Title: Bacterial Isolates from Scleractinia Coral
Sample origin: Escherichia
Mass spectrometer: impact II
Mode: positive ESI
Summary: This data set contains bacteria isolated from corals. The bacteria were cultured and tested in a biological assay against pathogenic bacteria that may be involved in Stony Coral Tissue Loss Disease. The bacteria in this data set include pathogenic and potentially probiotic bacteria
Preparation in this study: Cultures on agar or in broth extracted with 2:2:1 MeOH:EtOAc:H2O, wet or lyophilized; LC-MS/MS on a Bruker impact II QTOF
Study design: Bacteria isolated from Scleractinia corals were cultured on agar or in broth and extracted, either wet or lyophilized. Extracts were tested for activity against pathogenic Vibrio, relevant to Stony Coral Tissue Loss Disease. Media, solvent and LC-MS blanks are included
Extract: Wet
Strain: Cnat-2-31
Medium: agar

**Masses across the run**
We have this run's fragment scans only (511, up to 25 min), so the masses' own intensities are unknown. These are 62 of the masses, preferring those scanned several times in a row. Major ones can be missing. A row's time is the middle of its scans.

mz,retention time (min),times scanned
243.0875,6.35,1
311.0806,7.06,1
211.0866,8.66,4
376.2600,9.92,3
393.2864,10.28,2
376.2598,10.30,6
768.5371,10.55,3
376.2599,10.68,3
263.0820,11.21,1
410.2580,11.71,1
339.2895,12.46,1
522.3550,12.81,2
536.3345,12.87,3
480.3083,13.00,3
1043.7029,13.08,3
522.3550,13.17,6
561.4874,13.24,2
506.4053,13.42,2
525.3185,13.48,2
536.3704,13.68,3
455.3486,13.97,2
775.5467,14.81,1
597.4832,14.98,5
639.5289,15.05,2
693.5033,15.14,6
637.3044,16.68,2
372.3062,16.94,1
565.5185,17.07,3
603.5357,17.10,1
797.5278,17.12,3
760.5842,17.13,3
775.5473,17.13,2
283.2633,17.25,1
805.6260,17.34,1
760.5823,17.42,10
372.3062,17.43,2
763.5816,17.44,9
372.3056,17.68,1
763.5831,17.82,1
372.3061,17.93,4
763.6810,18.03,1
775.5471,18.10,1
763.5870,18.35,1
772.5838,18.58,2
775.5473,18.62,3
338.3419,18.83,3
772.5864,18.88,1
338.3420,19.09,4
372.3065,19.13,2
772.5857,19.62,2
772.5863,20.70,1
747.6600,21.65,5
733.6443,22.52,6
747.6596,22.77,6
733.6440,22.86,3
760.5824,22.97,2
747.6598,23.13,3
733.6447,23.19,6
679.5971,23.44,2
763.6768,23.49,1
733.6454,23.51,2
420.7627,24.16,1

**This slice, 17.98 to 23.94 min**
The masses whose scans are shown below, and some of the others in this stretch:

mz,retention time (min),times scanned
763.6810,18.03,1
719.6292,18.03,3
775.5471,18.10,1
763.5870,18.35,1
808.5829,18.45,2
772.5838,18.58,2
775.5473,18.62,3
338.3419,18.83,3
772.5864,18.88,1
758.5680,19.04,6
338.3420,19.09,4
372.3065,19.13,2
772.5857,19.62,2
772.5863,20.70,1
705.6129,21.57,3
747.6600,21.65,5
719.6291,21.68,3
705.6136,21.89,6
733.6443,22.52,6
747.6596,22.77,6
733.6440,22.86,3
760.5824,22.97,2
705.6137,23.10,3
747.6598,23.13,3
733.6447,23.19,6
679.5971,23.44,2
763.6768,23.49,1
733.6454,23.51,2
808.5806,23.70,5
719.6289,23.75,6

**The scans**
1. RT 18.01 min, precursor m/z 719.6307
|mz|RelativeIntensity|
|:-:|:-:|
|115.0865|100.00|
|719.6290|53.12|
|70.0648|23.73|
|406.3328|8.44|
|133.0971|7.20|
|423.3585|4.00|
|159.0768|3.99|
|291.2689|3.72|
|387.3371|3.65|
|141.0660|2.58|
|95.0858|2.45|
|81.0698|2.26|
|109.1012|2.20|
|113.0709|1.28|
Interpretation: Likely formula C44H82N2O5 ([M+H]+, ion C44H83N2O5+). Confidence 0.99. Likely class: Carboxylic acids and derivatives.
Ranked candidates for C44H82N2O5 [M+H]+: CCCCCCCCC=CC(CCCCCCCCC(=O)NC(CCCN)C(=O)O)OC(=O)CCCCCCCC=CCCCCCCCCC 0.22; CCCCCCCCC=CCCCCCCCC(CC(=O)NC(CCCN)C(=O)O)OC(=O)CCCCCCCC=CCCCCCCCCC (in silico) 0.03; other 0.75
Assigned peaks: m/z 719.6290 C44H83N2O5+ (precursor); m/z 423.3585 C25H47N2O3+; m/z 406.3328 C25H44NO3+; m/z 133.0971 C5H13N2O2+; m/z 115.0865 C5H11N2O+; m/z 70.0648 C4H8N+

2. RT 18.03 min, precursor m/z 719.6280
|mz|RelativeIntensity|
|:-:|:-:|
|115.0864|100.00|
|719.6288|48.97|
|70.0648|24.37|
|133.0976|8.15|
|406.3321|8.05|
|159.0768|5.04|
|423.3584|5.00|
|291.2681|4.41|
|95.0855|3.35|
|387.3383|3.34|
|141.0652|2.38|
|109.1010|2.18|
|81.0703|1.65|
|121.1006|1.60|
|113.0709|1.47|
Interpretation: Likely formula C44H82N2O5 ([M+H]+, ion C44H83N2O5+). Confidence 0.99.
Ranked candidates for C44H82N2O5 [M+H]+: CCCCCCCCC=CC(CCCCCCCCC(=O)NC(CCCN)C(=O)O)OC(=O)CCCCCCCC=CCCCCCCCCC 0.22; CCCCCCCCC=CCCCCCCCC(CC(=O)NC(CCCN)C(=O)O)OC(=O)CCCCCCCC=CCCCCCCCCC (in silico) 0.03; other 0.75
Assigned peaks: m/z 719.6288 C44H83N2O5+ (precursor); m/z 423.3584 C25H47N2O3+; m/z 406.3321 C25H44NO3+; m/z 291.2681 C20H35O+; m/z 159.0768 C6H11N2O3+; m/z 133.0976 C5H13N2O2+; m/z 115.0864 C5H11N2O+; m/z 70.0648 C4H8N+

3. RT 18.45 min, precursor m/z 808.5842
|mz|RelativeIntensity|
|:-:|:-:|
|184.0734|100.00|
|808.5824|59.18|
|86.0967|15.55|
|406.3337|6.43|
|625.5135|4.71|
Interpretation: [M+H]+ of PC 38:5, C46H82NO8P. Confidence 0.91.
Assigned peaks: m/z 808.5824 C46H83NO8P+ (precursor); m/z 86.0967 C5H12N+

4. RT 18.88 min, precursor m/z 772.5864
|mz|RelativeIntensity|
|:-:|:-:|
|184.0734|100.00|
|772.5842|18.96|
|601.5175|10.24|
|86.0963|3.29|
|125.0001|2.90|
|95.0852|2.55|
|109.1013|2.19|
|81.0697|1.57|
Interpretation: The ion is C43H83NO8P+. Confidence 1.00.
Assigned peaks: m/z 772.5842 C43H83NO8P+ (precursor); m/z 601.5175 C39H69O4+

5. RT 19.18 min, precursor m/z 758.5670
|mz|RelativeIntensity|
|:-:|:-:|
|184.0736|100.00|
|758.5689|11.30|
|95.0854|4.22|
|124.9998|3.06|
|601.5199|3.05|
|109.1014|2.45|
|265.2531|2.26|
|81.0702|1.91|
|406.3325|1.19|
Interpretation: Level 3: PC 34:2 | C42H80NO8P | [M+H]+.
Assigned peaks: m/z 758.5689 C42H81NO8P+ (precursor); m/z 95.0854 C7H11+

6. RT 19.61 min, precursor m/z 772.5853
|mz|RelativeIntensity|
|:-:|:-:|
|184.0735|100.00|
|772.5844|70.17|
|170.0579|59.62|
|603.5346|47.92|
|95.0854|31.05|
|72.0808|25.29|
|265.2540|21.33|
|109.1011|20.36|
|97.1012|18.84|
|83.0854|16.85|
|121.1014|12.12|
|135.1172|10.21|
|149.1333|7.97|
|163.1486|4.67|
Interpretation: The ion is C43H83NO8P+. Confidence 0.99.
Assigned peaks: m/z 772.5844 C43H83NO8P+ (precursor); m/z 603.5346 C39H71O4+; m/z 170.0579 C4H13NO4P+; m/z 163.1486 C12H19+; m/z 149.1333 C11H17+; m/z 135.1172 C10H15+; m/z 121.1014 C9H13+; m/z 109.1011 C8H13+; m/z 97.1012 C7H13+; m/z 95.0854 C7H11+; m/z 83.0854 C6H11+; m/z 72.0808 C4H10N+

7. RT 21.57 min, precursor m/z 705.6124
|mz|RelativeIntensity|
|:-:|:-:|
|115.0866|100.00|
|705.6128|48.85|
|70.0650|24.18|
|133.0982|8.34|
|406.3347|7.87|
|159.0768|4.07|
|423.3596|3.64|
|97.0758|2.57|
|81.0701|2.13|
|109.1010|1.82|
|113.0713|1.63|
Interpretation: Likely formula C43H80N2O5 ([M+H]+, ion C43H81N2O5+). Confidence 0.99.
Ranked candidates for C43H80N2O5 [M+H]+: CCCCCCCCC=CCCCCCCCC(=O)OC(C=CCCCCCCCC)CCCCCCCCC(=O)NC(CCCN)C(=O)O 0.17; CCCCCCCCC=CCCCCCCCC(=O)OC(CCCCCCCC=CCCCCCCCC)CC(=O)NC(CCCN)C(=O)O (in silico) 0.08; CCCCCCC=CCC=CCCCCCCCCCC(=O)OC(CCCCCCCC)CCCCCCCC(=O)NC(CCCN)C(=O)O 0.04; other 0.71
Assigned peaks: m/z 705.6128 C43H81N2O5+ (precursor); m/z 159.0768 C6H11N2O3+; m/z 115.0866 C5H11N2O+; m/z 70.0650 C4H8N+

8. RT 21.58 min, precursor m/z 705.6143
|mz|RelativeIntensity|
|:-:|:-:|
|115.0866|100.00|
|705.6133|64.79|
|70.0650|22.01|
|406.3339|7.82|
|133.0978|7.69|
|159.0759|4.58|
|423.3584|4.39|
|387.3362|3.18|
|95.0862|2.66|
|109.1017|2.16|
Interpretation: Likely formula C43H80N2O5 ([M+H]+, ion C43H81N2O5+). Confidence 0.99.
Ranked candidates for C43H80N2O5 [M+H]+: CCCCCCCCC=CCCCCCCCC(=O)OC(C=CCCCCCCCC)CCCCCCCCC(=O)NC(CCCN)C(=O)O 0.17; CCCCCCCCC=CCCCCCCCC(=O)OC(CCCCCCCC=CCCCCCCCC)CC(=O)NC(CCCN)C(=O)O (in silico) 0.08; CCCCCCC=CCC=CCCCCCCCCCC(=O)OC(CCCCCCCC)CCCCCCCC(=O)NC(CCCN)C(=O)O 0.04; other 0.71
Assigned peaks: m/z 705.6133 C43H81N2O5+ (precursor); m/z 423.3584 C25H47N2O3+; m/z 159.0759 C6H11N2O3+; m/z 133.0978 C5H13N2O2+; m/z 115.0866 C5H11N2O+; m/z 70.0650 C4H8N+

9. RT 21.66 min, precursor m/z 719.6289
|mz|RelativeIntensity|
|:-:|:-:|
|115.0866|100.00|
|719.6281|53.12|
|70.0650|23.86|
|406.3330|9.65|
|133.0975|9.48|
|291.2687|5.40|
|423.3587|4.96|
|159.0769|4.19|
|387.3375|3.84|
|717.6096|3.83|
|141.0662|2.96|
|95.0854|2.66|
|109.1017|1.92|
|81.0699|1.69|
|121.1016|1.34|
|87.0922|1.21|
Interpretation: Likely formula C44H82N2O5 ([M+H]+, ion C44H83N2O5+). Confidence 0.99. Likely class: Carboxylic acids and derivatives.
Ranked candidates for C44H82N2O5 [M+H]+: CCCCCCCCC=CC(CCCCCCCCC(=O)NC(CCCN)C(=O)O)OC(=O)CCCCCCCC=CCCCCCCCCC 0.22; CCCCCCCCC=CCCCCCCCC(CC(=O)NC(CCCN)C(=O)O)OC(=O)CCCCCCCC=CCCCCCCCCC (in silico) 0.03; other 0.75
Assigned peaks: m/z 719.6281 C44H83N2O5+ (precursor); m/z 423.3587 C25H47N2O3+; m/z 291.2687 C20H35O+; m/z 159.0769 C6H11N2O3+; m/z 133.0975 C5H13N2O2+; m/z 115.0866 C5H11N2O+; m/z 70.0650 C4H8N+

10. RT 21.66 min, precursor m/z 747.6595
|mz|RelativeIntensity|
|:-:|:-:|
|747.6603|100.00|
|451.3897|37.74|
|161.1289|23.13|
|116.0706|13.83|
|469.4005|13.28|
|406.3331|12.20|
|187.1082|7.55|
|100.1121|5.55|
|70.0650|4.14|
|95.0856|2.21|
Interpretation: Candidate ion formulas, none certain: C46H87N2O5+ 0.68. Under C46H87N2O5+: peaks explained: 469.4005 C27H53N2O4+, 451.3897 C27H51N2O3+, 187.1082 C8H15N2O3+, 161.1289 C7H17N2O2+, 116.0706 C5H10NO2+, 100.1121 C6H14N+, 95.0856 C7H11+, 70.0650 C4H8N+.

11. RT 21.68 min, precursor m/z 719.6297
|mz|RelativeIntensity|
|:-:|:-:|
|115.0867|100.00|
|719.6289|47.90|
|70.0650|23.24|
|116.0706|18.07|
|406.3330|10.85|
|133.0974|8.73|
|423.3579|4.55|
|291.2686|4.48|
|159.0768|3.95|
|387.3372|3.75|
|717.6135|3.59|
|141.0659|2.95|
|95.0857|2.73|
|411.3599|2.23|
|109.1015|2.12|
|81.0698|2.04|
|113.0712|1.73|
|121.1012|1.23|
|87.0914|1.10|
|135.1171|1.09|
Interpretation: Likely formula C44H82N2O5 ([M+H]+, ion C44H83N2O5+). Confidence 0.98.
Ranked candidates for C44H82N2O5 [M+H]+: CCCCCCCCC=CC(CCCCCCCCC(=O)NC(CCCN)C(=O)O)OC(=O)CCCCCCCC=CCCCCCCCCC 0.22; CCCCCCCCC=CCCCCCCCC(CC(=O)NC(CCCN)C(=O)O)OC(=O)CCCCCCCC=CCCCCCCCCC (in silico) 0.03; other 0.75
Assigned peaks: m/z 719.6289 C44H83N2O5+ (precursor); m/z 423.3579 C25H47N2O3+; m/z 291.2686 C20H35O+; m/z 133.0974 C5H13N2O2+; m/z 116.0706 C5H10NO2+; m/z 115.0867 C5H11N2O+; m/z 70.0650 C4H8N+

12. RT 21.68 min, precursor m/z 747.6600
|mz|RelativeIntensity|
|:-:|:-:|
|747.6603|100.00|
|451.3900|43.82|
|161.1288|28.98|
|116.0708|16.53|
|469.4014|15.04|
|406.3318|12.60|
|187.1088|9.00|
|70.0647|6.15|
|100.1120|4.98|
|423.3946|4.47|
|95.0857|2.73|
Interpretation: Candidate ion formulas, none certain: C46H87N2O5+ 0.83. Under C46H87N2O5+: assigned product ions: 469.4014 C27H53N2O4+, 451.3900 C27H51N2O3+, 423.3946 C26H51N2O2+, 406.3318 C25H44NO3+, 161.1288 C7H17N2O2+, 116.0708 C5H10NO2+, 100.1120 C6H14N+, 95.0857 C7H11+, 70.0647 C4H8N+.

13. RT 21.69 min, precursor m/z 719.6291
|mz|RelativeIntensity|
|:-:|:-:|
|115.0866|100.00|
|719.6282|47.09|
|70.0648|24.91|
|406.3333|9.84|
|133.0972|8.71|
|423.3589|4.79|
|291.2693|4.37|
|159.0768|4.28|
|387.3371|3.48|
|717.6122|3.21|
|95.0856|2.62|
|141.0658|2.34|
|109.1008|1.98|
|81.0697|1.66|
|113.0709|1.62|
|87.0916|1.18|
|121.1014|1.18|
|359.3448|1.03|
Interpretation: Likely formula C44H82N2O5 ([M+H]+, ion C44H83N2O5+). Confidence 0.99.
Ranked candidates for C44H82N2O5 [M+H]+: CCCCCCCCC=CC(CCCCCCCCC(=O)NC(CCCN)C(=O)O)OC(=O)CCCCCCCC=CCCCCCCCCC 0.22; CCCCCCCCC=CCCCCCCCC(CC(=O)NC(CCCN)C(=O)O)OC(=O)CCCCCCCC=CCCCCCCCCC (in silico) 0.03; other 0.75
Assigned peaks: m/z 719.6282 C44H83N2O5+ (precursor); m/z 423.3589 C25H47N2O3+; m/z 291.2693 C20H35O+; m/z 159.0768 C6H11N2O3+; m/z 133.0972 C5H13N2O2+; m/z 115.0866 C5H11N2O+; m/z 70.0648 C4H8N+

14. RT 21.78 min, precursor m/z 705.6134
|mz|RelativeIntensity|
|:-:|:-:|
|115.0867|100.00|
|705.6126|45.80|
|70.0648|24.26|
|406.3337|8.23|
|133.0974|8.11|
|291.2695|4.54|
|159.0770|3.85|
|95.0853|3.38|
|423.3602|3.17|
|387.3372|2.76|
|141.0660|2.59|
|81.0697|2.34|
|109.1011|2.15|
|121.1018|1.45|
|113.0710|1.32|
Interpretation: Likely formula C43H80N2O5 ([M+H]+, ion C43H81N2O5+). Confidence 0.99.
Ranked candidates for C43H80N2O5 [M+H]+: CCCCCCCCC=CCCCCCCCC(=O)OC(C=CCCCCCCCC)CCCCCCCCC(=O)NC(CCCN)C(=O)O 0.17; CCCCCCCCC=CCCCCCCCC(=O)OC(CCCCCCCC=CCCCCCCCC)CC(=O)NC(CCCN)C(=O)O (in silico) 0.08; CCCCCCC=CCC=CCCCCCCCCCC(=O)OC(CCCCCCCC)CCCCCCCC(=O)NC(CCCN)C(=O)O 0.04; other 0.71
Assigned peaks: m/z 705.6126 C43H81N2O5+ (precursor); m/z 133.0974 C5H13N2O2+; m/z 115.0867 C5H11N2O+; m/z 70.0648 C4H8N+

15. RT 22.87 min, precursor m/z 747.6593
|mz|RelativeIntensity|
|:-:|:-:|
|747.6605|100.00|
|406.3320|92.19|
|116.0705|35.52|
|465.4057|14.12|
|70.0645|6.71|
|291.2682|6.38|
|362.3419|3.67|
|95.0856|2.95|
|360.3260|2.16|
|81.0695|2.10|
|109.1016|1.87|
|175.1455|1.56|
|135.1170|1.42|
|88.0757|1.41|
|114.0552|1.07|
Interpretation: Candidate ion formulas, none certain: C46H87N2O5+ 0.67. Under C46H87N2O5+: fragment formulas: 465.4057 C28H53N2O3+, 406.3320 C25H44NO3+, 291.2682 C20H35O+, 116.0705 C5H10NO2+, 70.0645 C4H8N+.

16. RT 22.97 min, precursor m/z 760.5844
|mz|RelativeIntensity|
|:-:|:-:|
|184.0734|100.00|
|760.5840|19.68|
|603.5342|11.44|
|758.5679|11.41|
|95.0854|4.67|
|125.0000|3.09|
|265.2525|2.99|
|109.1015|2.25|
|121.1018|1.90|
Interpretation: PC 34:1, C42H82NO8P, [M+H]+; phosphatidylcholine by its class-specific fragments. Only the total of carbons and double bonds is known.
Assigned peaks: m/z 760.5840 C42H83NO8P+ (precursor); m/z 603.5342 C39H71O4+; m/z 95.0854 C7H11+

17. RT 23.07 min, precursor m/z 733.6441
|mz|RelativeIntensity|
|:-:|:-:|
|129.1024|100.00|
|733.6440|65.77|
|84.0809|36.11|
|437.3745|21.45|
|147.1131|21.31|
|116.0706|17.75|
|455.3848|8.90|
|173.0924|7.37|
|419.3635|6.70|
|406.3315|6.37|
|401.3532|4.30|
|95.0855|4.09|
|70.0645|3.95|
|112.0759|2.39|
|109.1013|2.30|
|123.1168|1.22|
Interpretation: Likely formula C45H84N2O5 ([M+H]+, ion C45H85N2O5+). Confidence 0.85.
Ranked candidates for C45H84N2O5 [M+H]+: CCCCCCCCCC=CCCCCCCCC(=O)OC(C=CCCCCCCCCC)CCCCCCCCC(=O)NC(CCCN)C(=O)O 0.50; other 0.50
Assigned peaks: m/z 733.6440 C45H85N2O5+ (precursor); m/z 455.3848 C26H51N2O4+; m/z 437.3745 C26H49N2O3+; m/z 419.3635 C26H47N2O2+; m/z 406.3315 C25H44NO3+; m/z 401.3532 C26H45N2O+; m/z 173.0924 C7H13N2O3+; m/z 147.1131 C6H15N2O2+; m/z 129.1024 C6H13N2O+; m/z 116.0706 C5H10NO2+; m/z 95.0855 C7H11+; m/z 84.0809 C5H10N+

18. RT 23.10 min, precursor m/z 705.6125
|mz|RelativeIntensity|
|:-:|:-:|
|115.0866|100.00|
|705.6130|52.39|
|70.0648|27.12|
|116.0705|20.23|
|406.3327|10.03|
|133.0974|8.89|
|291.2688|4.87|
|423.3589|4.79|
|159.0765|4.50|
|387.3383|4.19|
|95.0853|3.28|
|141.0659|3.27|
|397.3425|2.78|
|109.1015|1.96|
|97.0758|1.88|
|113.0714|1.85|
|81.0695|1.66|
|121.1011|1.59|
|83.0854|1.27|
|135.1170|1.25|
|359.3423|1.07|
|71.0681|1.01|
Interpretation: Likely formula C43H80N2O5 ([M+H]+, ion C43H81N2O5+). Confidence 0.97.
Ranked candidates for C43H80N2O5 [M+H]+: CCCCCCCCC=CCCCCCCCC(=O)OC(C=CCCCCCCCC)CCCCCCCCC(=O)NC(CCCN)C(=O)O 0.17; CCCCCCCCC=CCCCCCCCC(=O)OC(CCCCCCCC=CCCCCCCCC)CC(=O)NC(CCCN)C(=O)O (in silico) 0.08; CCCCCCC=CCC=CCCCCCCCCCC(=O)OC(CCCCCCCC)CCCCCCCC(=O)NC(CCCN)C(=O)O 0.04; other 0.71
Assigned peaks: m/z 705.6130 C43H81N2O5+ (precursor); m/z 423.3589 C25H47N2O3+; m/z 406.3327 C25H44NO3+; m/z 387.3383 C25H43N2O+; m/z 291.2688 C20H35O+; m/z 159.0765 C6H11N2O3+; m/z 133.0974 C5H13N2O2+; m/z 116.0705 C5H10NO2+; m/z 115.0866 C5H11N2O+; m/z 70.0648 C4H8N+

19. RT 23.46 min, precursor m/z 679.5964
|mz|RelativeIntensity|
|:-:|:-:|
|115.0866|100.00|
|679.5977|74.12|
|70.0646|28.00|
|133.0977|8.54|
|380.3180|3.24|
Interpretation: [M+H]+ of C41H78N2O5; a weak lead is CCCCCCCCC=CCCCCCCCC(=O)OC(CCCCCCCCC)CCCCCCCC(=O)NC(CCCN)C(=O)O or something close to it. Confidence 0.53.
Assigned peaks: m/z 679.5977 C41H79N2O5+ (precursor); m/z 133.0977 C5H13N2O2+; m/z 115.0866 C5H11N2O+; m/z 70.0646 C4H8N+

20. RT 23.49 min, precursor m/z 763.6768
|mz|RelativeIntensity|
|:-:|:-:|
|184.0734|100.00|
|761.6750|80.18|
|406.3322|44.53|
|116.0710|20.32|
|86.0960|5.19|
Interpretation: Small ions: 116.0710 C5H10NO2+, 86.0960 C5H12N+.

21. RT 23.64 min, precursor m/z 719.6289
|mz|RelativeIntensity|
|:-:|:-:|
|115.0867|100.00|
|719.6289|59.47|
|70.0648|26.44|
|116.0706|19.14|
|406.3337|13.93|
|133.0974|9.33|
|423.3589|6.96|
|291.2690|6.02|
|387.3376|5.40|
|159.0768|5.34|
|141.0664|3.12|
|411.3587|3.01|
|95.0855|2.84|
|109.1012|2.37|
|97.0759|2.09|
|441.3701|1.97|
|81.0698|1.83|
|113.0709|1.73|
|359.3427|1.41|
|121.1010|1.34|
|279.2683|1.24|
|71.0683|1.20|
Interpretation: Likely formula C44H82N2O5 ([M+H]+, ion C44H83N2O5+). Confidence 0.97. Likely class: Carboxylic acids and derivatives.
Ranked candidates for C44H82N2O5 [M+H]+: CCCCCCCCC=CC(CCCCCCCCC(=O)NC(CCCN)C(=O)O)OC(=O)CCCCCCCC=CCCCCCCCCC 0.22; CCCCCCCCC=CCCCCCCCC(CC(=O)NC(CCCN)C(=O)O)OC(=O)CCCCCCCC=CCCCCCCCCC (in silico) 0.03; other 0.75
Assigned peaks: m/z 719.6289 C44H83N2O5+ (precursor); m/z 423.3589 C25H47N2O3+; m/z 387.3376 C25H43N2O+; m/z 291.2690 C20H35O+; m/z 159.0768 C6H11N2O3+; m/z 133.0974 C5H13N2O2+; m/z 116.0706 C5H10NO2+; m/z 115.0867 C5H11N2O+; m/z 70.0648 C4H8N+

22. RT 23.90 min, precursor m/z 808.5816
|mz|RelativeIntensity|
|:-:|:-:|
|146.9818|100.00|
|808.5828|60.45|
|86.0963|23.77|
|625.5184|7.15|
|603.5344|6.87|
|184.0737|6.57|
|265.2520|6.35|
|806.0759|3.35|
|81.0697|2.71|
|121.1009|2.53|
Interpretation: Likely formula C44H84NO8P ([M+Na]+, ion C44H84NNaO8P+). Confidence 0.83. Likely class: Glycerophospholipids.
Assigned peaks: m/z 808.5828 C44H84NNaO8P+ (precursor); m/z 265.2520 C18H33O+; m/z 146.9818 C2H5NaO4P+; m/z 86.0963 C5H12N+

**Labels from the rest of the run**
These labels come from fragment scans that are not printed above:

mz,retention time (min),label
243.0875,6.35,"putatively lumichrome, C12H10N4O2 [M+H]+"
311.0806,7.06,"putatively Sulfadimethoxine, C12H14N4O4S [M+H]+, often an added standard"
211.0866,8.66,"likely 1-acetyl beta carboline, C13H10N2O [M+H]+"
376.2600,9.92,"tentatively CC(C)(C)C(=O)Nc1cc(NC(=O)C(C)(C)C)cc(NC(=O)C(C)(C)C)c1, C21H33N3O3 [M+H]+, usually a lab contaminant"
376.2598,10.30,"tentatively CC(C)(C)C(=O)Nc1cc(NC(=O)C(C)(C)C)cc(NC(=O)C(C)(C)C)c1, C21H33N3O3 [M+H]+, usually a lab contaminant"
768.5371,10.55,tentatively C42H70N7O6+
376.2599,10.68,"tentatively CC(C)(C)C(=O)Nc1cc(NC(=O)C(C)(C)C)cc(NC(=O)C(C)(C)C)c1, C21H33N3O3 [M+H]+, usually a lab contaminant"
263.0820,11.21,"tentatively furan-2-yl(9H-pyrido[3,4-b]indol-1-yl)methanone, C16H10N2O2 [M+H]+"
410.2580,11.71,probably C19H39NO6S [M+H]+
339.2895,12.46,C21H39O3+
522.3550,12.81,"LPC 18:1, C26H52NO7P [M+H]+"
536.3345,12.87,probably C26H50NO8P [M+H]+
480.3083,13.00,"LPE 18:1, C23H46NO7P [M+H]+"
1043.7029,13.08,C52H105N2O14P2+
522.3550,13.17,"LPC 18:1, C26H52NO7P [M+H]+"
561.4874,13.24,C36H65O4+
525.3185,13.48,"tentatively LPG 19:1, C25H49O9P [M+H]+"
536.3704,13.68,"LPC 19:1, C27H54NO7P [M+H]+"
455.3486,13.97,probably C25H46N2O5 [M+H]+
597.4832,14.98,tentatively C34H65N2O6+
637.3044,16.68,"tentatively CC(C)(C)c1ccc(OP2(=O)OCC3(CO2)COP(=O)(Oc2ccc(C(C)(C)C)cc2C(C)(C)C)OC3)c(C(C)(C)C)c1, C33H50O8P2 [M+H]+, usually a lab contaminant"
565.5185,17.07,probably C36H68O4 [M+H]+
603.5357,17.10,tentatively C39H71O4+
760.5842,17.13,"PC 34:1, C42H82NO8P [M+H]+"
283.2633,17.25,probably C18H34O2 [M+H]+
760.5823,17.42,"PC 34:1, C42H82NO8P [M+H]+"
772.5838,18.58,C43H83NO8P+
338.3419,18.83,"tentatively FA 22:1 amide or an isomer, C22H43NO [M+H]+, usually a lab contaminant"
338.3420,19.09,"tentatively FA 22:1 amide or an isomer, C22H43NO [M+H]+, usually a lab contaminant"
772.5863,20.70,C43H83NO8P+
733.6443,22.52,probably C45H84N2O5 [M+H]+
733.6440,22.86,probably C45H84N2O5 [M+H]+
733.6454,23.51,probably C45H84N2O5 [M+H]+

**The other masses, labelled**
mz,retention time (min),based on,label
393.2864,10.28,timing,"probably [M+NH4]+ of the molecule that gives 376.2598 (C21H33N3O3), usually a lab contaminant"
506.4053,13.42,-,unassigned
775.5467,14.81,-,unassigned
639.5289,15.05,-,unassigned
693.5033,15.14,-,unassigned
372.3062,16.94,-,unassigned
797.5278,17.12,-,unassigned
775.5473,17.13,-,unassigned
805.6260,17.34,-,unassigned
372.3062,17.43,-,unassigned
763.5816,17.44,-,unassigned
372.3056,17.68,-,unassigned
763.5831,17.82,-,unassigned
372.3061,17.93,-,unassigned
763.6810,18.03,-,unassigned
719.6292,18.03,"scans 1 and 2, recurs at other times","probably C44H82N2O5 [M+H]+ (perhaps background, or a peak's tail)"
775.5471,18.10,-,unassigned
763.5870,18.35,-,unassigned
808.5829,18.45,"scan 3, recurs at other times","PC 38:5, C46H82NO8P [M+H]+ (perhaps background, or a peak's tail)"
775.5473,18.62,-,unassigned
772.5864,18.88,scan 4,C43H83NO8P+
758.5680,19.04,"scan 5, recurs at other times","PC 34:2, C42H80NO8P [M+H]+ (perhaps background, or a peak's tail)"
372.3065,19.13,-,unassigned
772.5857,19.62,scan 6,C43H83NO8P+
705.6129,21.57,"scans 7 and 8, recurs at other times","probably C43H80N2O5 [M+H]+ (perhaps background, or a peak's tail)"
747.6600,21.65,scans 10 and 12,unassigned
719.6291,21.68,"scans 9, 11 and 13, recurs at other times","probably C44H82N2O5 [M+H]+ (perhaps background, or a peak's tail)"
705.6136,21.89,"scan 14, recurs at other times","probably C43H80N2O5 [M+H]+ (perhaps background, or a peak's tail)"
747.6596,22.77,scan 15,unassigned
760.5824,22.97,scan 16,"PC 34:1, C42H82NO8P [M+H]+"
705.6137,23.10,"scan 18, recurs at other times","probably C43H80N2O5 [M+H]+ (perhaps background, or a peak's tail)"
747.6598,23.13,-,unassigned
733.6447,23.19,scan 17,probably C45H84N2O5 [M+H]+
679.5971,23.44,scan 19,"tentatively CCCCCCCCC=CCCCCCCCC(=O)OC(CCCCCCCCC)CCCCCCCC(=O)NC(CCCN)C(=O)O or an isomer, C41H78N2O5 [M+H]+"
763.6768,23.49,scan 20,unassigned
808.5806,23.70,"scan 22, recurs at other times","probably C44H84NO8P [M+Na]+ (perhaps background, or a peak's tail)"
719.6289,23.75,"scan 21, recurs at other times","probably C44H82N2O5 [M+H]+ (perhaps background, or a peak's tail)"
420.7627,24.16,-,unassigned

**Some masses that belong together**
- At 10.30 min, 2 masses probably come from one molecule, tentatively CC(C)(C)C(=O)Nc1cc(NC(=O)C(C)(C)C)cc(NC(=O)C(C)(C)C)c1 (C21H33N3O3), usually a lab contaminant: 376.2598 [M+H]+ and 393.2864 [M+NH4]+.